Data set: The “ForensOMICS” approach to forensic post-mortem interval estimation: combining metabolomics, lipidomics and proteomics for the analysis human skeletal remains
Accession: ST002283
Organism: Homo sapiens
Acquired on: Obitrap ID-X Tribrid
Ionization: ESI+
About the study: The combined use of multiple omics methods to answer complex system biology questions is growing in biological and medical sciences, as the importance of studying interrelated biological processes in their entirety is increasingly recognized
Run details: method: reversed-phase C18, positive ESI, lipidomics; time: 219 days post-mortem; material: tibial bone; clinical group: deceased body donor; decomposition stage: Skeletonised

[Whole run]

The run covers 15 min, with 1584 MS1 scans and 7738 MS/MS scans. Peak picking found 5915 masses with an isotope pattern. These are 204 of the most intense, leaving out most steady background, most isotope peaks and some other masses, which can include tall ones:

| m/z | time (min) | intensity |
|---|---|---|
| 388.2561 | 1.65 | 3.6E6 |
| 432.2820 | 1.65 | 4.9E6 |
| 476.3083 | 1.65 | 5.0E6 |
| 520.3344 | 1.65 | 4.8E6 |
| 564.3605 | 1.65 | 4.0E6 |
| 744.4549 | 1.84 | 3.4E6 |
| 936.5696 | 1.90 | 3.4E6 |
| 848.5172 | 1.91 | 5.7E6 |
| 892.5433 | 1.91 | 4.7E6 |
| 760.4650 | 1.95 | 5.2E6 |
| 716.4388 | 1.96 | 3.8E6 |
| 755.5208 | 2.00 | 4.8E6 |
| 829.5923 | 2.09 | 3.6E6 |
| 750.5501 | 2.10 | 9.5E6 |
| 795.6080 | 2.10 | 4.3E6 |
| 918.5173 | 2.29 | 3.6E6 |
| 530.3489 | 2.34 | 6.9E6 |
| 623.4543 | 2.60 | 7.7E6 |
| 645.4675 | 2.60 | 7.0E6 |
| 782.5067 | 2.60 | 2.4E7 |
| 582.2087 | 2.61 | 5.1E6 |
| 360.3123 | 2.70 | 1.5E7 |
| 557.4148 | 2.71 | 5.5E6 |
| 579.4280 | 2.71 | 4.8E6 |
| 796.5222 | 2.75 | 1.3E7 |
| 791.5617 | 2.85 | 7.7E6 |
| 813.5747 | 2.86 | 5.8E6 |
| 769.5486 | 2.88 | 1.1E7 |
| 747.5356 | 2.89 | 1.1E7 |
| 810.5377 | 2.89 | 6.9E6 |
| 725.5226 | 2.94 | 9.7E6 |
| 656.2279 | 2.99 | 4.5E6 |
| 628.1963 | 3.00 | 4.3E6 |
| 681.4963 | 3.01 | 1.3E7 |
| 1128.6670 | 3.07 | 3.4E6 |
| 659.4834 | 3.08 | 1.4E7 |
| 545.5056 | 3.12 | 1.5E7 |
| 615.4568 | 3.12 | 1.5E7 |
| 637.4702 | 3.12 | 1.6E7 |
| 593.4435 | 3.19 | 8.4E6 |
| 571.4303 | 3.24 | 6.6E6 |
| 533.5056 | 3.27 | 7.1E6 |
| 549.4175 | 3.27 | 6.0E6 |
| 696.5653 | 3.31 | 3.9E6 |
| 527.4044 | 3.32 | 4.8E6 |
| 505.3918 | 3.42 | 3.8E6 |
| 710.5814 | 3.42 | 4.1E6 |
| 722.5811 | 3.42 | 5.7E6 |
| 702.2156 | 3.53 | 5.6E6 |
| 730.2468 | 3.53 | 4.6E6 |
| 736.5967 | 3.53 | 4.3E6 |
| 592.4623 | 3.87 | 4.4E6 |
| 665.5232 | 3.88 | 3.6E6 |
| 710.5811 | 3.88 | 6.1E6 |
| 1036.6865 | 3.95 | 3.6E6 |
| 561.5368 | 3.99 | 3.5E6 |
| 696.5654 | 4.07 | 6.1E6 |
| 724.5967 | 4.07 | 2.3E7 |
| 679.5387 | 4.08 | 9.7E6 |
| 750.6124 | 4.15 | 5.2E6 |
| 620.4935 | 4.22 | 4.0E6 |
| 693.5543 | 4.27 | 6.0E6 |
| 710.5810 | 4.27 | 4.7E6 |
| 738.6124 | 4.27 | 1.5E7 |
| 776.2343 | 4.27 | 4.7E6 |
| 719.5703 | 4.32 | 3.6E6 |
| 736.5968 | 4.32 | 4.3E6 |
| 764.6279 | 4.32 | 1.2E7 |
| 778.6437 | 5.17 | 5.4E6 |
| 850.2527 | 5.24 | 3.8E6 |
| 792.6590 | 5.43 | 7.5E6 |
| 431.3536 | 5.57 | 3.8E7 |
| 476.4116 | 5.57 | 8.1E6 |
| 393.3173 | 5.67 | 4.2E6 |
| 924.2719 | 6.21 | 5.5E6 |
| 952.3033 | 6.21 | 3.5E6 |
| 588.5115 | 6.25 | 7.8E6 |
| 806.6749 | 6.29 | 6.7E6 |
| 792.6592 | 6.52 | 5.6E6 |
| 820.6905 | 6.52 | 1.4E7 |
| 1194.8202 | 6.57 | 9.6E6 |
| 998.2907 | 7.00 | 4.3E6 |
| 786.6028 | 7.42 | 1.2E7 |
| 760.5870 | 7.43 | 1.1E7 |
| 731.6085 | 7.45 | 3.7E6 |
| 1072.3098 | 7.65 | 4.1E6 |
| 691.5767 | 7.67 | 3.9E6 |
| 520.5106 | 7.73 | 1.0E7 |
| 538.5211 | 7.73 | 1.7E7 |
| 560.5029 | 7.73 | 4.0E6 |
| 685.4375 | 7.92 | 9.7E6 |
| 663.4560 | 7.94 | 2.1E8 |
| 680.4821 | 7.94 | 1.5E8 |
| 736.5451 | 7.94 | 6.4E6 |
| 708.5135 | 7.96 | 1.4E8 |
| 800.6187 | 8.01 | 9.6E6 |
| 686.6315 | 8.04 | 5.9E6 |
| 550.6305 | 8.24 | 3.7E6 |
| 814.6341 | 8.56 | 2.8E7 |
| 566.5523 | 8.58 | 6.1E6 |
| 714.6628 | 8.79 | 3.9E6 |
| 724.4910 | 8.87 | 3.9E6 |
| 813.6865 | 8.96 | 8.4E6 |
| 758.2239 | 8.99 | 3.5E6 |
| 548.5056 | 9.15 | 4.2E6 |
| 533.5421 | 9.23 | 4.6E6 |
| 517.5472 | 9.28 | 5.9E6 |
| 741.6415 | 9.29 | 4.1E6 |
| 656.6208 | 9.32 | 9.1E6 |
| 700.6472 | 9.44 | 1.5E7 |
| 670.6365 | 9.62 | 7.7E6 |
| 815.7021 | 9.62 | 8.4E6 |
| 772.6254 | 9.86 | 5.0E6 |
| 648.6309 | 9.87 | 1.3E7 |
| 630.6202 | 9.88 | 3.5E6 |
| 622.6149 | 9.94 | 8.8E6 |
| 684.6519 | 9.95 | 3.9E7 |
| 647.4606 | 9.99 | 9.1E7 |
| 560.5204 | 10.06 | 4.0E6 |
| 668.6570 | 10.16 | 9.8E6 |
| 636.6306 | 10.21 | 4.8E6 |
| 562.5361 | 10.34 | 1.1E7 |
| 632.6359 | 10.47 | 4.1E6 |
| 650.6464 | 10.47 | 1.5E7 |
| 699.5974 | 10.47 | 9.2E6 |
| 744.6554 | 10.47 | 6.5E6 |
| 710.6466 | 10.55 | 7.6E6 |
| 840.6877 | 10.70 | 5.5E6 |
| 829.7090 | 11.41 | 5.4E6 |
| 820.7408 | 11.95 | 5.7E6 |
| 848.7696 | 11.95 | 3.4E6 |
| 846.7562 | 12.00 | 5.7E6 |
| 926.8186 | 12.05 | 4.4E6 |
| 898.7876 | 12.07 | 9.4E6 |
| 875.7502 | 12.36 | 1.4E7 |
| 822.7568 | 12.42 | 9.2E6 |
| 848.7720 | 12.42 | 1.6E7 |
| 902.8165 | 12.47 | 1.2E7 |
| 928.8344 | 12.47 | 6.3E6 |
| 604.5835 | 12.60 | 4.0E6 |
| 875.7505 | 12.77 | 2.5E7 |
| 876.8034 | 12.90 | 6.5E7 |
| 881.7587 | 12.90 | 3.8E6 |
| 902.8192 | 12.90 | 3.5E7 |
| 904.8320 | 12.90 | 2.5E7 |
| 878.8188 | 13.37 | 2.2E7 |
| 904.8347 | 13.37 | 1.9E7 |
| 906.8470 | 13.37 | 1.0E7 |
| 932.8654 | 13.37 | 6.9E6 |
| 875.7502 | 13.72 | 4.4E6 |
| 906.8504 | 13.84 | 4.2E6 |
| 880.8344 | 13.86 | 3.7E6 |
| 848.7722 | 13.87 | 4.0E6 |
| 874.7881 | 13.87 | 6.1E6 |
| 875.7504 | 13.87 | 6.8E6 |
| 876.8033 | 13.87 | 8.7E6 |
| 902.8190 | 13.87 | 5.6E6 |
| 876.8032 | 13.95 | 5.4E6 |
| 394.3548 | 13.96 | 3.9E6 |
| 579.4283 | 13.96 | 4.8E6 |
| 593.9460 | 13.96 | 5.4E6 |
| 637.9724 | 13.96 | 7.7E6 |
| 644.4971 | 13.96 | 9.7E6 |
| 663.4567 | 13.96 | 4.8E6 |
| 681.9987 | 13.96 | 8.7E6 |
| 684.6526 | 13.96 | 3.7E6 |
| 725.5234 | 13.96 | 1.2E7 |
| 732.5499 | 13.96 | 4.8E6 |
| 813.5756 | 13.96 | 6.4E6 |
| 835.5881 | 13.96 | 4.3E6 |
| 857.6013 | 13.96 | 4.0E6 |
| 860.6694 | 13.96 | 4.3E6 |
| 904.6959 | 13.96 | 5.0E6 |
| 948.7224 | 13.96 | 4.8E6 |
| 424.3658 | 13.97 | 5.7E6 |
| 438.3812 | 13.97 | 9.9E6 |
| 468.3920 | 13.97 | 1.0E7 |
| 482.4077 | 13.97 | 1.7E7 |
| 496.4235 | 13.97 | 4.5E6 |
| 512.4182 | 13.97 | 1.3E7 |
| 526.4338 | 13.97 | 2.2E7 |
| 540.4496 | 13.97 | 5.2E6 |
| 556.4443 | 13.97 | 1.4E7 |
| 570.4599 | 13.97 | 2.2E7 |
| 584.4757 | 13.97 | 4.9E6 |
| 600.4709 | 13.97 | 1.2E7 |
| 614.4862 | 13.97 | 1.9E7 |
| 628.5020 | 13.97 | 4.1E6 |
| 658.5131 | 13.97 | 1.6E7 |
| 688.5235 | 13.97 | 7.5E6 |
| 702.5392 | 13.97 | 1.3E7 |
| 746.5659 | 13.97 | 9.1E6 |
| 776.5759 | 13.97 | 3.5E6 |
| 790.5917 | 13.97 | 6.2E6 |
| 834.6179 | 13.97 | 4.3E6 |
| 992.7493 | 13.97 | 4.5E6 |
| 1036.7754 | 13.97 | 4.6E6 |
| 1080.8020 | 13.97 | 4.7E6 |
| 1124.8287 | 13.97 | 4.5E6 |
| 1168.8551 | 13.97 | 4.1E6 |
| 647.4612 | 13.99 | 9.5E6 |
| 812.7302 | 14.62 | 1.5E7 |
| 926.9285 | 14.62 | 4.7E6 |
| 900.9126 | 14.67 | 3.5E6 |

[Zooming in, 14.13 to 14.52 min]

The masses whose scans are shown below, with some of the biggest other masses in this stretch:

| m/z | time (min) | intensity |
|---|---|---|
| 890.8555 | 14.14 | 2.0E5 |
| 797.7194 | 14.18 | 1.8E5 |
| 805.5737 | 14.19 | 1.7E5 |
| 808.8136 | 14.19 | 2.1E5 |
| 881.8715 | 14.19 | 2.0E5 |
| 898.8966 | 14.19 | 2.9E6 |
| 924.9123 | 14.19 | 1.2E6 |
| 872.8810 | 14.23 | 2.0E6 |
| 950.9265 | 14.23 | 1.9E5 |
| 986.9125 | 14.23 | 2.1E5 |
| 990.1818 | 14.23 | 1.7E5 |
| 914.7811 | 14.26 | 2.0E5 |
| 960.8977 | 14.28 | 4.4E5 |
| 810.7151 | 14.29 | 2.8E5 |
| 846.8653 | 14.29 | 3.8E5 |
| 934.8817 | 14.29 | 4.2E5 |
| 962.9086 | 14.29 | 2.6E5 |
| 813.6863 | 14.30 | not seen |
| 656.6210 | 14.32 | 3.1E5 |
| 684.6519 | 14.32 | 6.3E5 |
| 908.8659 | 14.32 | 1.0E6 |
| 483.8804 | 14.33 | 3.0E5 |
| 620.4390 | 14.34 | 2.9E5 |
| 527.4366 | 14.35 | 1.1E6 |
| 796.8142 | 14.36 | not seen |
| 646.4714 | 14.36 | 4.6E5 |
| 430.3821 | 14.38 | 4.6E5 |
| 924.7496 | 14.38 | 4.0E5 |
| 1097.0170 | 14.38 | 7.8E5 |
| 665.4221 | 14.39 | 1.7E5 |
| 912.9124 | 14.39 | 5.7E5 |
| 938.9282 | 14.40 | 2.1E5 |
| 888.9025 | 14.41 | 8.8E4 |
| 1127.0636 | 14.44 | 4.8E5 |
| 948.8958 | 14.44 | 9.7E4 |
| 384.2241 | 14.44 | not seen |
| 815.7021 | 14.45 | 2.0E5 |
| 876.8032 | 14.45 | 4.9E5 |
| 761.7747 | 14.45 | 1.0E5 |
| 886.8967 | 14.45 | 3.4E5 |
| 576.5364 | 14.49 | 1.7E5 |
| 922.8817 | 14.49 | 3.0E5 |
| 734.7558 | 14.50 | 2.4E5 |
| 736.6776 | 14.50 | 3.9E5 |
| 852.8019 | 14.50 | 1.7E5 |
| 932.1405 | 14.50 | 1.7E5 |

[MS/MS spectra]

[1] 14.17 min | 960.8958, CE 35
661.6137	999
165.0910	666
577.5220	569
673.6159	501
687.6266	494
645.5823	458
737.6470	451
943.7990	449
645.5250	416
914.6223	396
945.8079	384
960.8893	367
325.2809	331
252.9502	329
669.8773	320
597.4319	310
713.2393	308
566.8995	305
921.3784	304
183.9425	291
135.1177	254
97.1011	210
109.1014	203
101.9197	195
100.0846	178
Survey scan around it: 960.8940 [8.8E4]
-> Level 3: TG 58:2 | C61H114O6 | [M+NH4]+. Sum composition; the individual chains are not resolved.
Assigned peaks: 97.1011: C7H13+ | 109.1014: C8H13+ | 135.1177: C10H15+ | 165.0910: C10H13O2+ | 645.5823: C42H77O4+ | 661.6137: C43H81O4+ | 673.6159: C44H81O4+ | 960.8893: precursor

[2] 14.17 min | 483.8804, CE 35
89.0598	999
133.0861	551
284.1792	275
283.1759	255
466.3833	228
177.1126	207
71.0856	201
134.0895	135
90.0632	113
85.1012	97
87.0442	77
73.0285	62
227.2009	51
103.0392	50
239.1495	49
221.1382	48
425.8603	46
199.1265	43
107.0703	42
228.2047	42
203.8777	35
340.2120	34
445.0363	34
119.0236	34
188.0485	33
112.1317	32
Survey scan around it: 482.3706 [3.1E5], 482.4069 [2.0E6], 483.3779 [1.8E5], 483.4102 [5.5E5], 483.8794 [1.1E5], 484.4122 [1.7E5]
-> Low-mass fragments fit 103.0392 C4H7O3+, 89.0598 C4H9O2+, 87.0442 C4H7O2+, 85.1012 C6H13+, 73.0285 C3H5O2+, 71.0856 C5H11+. No confident formula. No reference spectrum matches. The spectrum may be mixed.

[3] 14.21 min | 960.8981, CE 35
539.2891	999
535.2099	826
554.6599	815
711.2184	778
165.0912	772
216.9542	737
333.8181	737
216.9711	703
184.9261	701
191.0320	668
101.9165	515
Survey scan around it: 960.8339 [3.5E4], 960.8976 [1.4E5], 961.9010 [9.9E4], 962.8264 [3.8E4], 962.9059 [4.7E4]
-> Tentative composition C61H118NO6+. Some main peaks are unassigned, so the spectrum may be mixed.

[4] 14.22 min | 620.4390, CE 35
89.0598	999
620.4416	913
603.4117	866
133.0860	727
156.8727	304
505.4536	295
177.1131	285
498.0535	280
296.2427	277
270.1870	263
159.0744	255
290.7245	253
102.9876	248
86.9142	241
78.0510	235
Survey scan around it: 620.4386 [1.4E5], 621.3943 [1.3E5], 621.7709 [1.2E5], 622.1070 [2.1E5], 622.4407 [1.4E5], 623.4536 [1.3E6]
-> Precursor loses NH3 to 603.4117. Low-mass fragments fit 89.0598 C4H9O2+. No confident formula. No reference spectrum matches.

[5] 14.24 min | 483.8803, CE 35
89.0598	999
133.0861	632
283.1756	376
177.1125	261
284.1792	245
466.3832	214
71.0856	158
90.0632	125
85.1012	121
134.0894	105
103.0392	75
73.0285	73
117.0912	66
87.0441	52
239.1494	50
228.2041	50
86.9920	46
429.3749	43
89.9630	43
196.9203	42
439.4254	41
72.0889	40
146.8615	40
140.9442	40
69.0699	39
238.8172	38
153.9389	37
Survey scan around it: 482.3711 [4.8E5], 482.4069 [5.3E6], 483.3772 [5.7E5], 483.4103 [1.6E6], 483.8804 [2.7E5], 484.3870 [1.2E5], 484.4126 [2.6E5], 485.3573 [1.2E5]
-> Low-mass fragments fit 117.0912 C6H13O2+, 103.0392 C4H7O3+, 89.0598 C4H9O2+, 87.0441 C4H7O2+, 85.1012 C6H13+, 73.0285 C3H5O2+, 71.0856 C5H11+. No confident formula. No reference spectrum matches. The spectrum may be mixed.

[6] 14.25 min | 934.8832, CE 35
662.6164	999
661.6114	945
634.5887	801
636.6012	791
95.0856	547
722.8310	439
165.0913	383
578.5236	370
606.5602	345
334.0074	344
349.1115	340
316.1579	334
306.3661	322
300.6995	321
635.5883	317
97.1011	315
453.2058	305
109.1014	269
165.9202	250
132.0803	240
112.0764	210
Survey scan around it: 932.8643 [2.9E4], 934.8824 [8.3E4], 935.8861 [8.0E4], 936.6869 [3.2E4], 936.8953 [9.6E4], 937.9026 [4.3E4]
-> Composition C59H116NO6+; not identified further.

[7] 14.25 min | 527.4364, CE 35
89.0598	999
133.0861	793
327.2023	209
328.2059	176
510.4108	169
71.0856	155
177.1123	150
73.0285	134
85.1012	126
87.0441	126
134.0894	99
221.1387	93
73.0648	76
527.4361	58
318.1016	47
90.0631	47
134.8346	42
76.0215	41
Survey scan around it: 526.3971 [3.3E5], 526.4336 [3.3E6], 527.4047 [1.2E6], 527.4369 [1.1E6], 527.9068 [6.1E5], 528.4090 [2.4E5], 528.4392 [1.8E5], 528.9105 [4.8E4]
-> Likely formula C27H56O8 ([M+NH4]+, ion C27H60NO8+). The selected precursor is its M+1 isotope peak. The spectrum may be mixed.

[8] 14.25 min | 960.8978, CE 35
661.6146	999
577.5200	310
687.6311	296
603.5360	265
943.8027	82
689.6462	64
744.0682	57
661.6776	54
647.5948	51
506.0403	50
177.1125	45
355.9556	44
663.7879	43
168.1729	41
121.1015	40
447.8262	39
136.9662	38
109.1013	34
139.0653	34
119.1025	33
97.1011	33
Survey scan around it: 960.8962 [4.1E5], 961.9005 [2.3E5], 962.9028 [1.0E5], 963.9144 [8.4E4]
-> triacylglycerol; TG 58:2; C61H114O6; [M+NH4]+.
Assigned peaks: 577.5200: C37H69O4+ | 603.5360: C39H71O4+ | 661.6146: C43H81O4+ | 687.6311: C45H83O4+ | 689.6462: C45H85O4+

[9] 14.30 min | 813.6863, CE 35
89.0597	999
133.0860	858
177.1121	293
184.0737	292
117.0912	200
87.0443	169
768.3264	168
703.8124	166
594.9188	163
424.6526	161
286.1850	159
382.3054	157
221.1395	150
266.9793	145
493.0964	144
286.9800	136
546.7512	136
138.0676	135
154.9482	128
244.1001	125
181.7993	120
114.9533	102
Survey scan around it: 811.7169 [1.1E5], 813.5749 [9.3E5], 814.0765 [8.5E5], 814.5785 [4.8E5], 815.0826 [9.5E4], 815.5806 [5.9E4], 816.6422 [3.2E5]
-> Likely formula C47H93N2O6P ([M+H]+, ion C47H94N2O6P+).
Assigned peaks: 87.0443: C4H7O2+ | 117.0912: C6H13O2+ | 184.0737: C5H15NO4P+

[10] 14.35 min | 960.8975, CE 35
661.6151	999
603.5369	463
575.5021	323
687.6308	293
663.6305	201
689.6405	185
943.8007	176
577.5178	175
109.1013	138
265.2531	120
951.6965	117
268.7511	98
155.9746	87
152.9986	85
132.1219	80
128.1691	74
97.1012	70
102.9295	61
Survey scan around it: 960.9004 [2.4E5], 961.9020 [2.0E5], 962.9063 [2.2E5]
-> Lipid: TG 58:2 (C61H114O6, [M+NH4]+).
Assigned peaks: 97.1012: C7H13+ | 109.1013: C8H13+ | 265.2531: C18H33O+ | 575.5021: C37H67O4+ | 577.5178: C37H69O4+ | 603.5369: C39H71O4+ | 661.6151: C43H81O4+ | 663.6305: C43H83O4+ | 687.6308: C45H83O4+

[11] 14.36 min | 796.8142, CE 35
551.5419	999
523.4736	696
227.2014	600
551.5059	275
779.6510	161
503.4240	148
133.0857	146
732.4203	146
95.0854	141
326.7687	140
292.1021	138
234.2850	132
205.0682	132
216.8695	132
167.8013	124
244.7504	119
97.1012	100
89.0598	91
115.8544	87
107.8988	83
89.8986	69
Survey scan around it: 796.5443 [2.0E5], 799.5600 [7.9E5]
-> Low-mass fragments fit 97.1012 C7H13+, 95.0854 C7H11+, 89.0598 C4H9O2+. No confident formula. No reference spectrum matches.

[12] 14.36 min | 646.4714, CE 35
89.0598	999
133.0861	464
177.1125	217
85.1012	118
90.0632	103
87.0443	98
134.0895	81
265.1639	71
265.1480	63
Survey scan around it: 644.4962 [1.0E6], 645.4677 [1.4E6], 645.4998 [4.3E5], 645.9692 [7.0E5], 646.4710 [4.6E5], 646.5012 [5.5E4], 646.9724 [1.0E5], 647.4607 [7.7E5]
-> [M+NH4]+ of C31H64O12; best candidate, uncertain: CCCCCCCCCOCCOCCOCCOCCOCCOCCOCCOCCOCCOCCOCCO. Class: Organooxygen compounds. The spectrum may be mixed.
Chance of each structure for C31H64O12 [M+NH4]+: CCCCCCCCCOCCOCCOCCOCCOCCOCCOCCOCCOCCOCCOCCO: 0.67 | other: 0.33
Assigned peaks: 85.1012: C6H13+ | 87.0443: C4H7O2+ | 89.0598: C4H9O2+ | 177.1125: C8H17O4+ | 265.1639: C12H25O6+

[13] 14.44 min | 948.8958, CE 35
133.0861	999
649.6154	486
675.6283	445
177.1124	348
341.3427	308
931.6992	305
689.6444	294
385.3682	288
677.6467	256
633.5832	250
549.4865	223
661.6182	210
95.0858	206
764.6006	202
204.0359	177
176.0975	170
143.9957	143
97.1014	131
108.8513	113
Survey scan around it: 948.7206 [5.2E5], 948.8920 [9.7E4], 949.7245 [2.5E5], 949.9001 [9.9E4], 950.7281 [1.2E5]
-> Tentative composition C60H118NO6+.
Assigned peaks: 95.0858: C7H11+ | 97.1014: C7H13+ | 341.3427: C22H45O2+ | 385.3682: C24H49O3+ | 549.4865: C35H65O4+ | 633.5832: C41H77O4+ | 649.6154: C42H81O4+ | 675.6283: C44H83O4+ | 677.6467: C44H85O4+ | 689.6444: C45H85O4+

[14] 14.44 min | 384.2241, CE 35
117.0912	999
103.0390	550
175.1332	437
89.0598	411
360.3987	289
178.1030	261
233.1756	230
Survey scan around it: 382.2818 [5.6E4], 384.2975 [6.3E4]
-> Tentative composition C16H34NO9+.
Assigned peaks: 89.0598: C4H9O2+ | 103.0390: C4H7O3+ | 117.0912: C6H13O2+ | 175.1332: C9H19O3+ | 233.1756: C12H25O4+ (loss of C4H9NO5)

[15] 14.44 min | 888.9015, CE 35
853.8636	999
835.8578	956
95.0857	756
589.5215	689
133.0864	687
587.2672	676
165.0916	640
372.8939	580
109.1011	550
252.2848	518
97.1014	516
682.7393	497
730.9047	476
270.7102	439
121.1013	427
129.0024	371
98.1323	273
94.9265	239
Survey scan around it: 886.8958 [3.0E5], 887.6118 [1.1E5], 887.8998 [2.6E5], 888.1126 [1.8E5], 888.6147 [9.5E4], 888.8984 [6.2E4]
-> Precursor loses H2O + NH3 to 853.8636. Low-mass fragments fit 165.0916 C10H13O2+, 121.1013 C9H13+, 109.1011 C8H13+, 97.1014 C7H13+, 95.0857 C7H11+. No confident formula. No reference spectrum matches. The spectrum may be mixed.

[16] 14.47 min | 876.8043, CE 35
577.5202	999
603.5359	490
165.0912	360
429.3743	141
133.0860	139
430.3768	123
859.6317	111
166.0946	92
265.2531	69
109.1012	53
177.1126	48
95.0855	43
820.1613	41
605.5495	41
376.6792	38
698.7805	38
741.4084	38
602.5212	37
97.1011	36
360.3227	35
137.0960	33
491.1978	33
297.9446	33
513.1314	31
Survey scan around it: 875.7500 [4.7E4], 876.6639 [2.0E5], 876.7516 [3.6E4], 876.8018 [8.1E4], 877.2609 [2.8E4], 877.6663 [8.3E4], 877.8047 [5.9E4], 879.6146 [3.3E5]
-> Likely formula C55H102O6 ([M+NH4]+, ion C55H106NO6+).
Assigned peaks: 95.0855: C7H11+ | 109.1012: C8H13+ | 165.0912: C10H13O2+ | 265.2531: C18H33O+ | 429.3743: C29H49O2+ | 577.5202: C37H69O4+ | 603.5359: C39H71O4+ | 605.5495: C39H73O4+

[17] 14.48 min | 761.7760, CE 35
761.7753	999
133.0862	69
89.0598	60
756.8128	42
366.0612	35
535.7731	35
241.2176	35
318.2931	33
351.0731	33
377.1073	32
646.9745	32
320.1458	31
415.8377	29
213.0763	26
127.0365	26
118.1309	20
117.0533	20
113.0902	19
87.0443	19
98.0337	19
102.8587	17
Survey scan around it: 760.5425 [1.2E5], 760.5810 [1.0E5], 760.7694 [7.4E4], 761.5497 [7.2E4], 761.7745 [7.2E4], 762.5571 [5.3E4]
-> Low-mass fragments fit 89.0598 C4H9O2+, 87.0443 C4H7O2+. No confident formula. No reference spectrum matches.

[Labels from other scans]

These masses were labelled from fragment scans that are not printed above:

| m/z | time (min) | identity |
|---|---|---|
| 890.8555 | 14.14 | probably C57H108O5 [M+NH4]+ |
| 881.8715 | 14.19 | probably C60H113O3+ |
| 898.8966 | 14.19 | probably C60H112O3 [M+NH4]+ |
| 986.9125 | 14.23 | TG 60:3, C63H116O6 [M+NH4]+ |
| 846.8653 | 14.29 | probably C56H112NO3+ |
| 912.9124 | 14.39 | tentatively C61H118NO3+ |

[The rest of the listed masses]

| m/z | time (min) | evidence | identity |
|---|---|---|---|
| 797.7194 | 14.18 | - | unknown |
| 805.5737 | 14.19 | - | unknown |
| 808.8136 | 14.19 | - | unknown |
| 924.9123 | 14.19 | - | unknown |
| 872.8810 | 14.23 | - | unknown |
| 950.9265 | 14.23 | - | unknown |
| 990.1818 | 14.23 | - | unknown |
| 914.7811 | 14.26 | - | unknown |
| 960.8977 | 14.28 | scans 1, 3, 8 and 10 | TG 58:2, C61H114O6 [M+NH4]+ |
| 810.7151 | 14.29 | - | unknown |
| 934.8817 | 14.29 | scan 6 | probably C59H116NO6+ |
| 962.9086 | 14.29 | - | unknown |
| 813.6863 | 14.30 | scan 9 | probably C47H93N2O6P [M+H]+ (not in the survey scan, so doubtful) |
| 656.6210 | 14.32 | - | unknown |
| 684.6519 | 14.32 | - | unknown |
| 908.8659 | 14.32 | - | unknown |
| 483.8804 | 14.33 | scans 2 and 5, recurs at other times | unknown (perhaps background, or a peak's tail) |
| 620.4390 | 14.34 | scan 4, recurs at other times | unknown (perhaps background, or a peak's tail) |
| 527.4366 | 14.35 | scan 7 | perhaps an isotope peak of C27H60NO8+ |
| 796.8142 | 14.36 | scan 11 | unknown |
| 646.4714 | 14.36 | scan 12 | tentatively CCCCCCCCCOCCOCCOCCOCCOCCOCCOCCOCCOCCOCCOCCO, C31H64O12 [M+NH4]+ (the spectrum may be mixed), usually a lab contaminant |
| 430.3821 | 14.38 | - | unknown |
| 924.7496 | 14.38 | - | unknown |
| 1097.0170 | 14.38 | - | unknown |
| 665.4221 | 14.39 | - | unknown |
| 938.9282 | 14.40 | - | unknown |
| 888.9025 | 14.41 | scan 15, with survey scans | probably an isotope peak of 886.8967 |
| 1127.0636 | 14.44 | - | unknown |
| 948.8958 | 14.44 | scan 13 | tentatively C60H118NO6+ |
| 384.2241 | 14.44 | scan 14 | tentatively C16H34NO9+ (not in the survey scan, so doubtful) |
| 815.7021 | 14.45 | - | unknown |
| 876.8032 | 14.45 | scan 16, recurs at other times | probably C55H102O6 [M+NH4]+ (perhaps background, or a peak's tail) |
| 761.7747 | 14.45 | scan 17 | unknown |
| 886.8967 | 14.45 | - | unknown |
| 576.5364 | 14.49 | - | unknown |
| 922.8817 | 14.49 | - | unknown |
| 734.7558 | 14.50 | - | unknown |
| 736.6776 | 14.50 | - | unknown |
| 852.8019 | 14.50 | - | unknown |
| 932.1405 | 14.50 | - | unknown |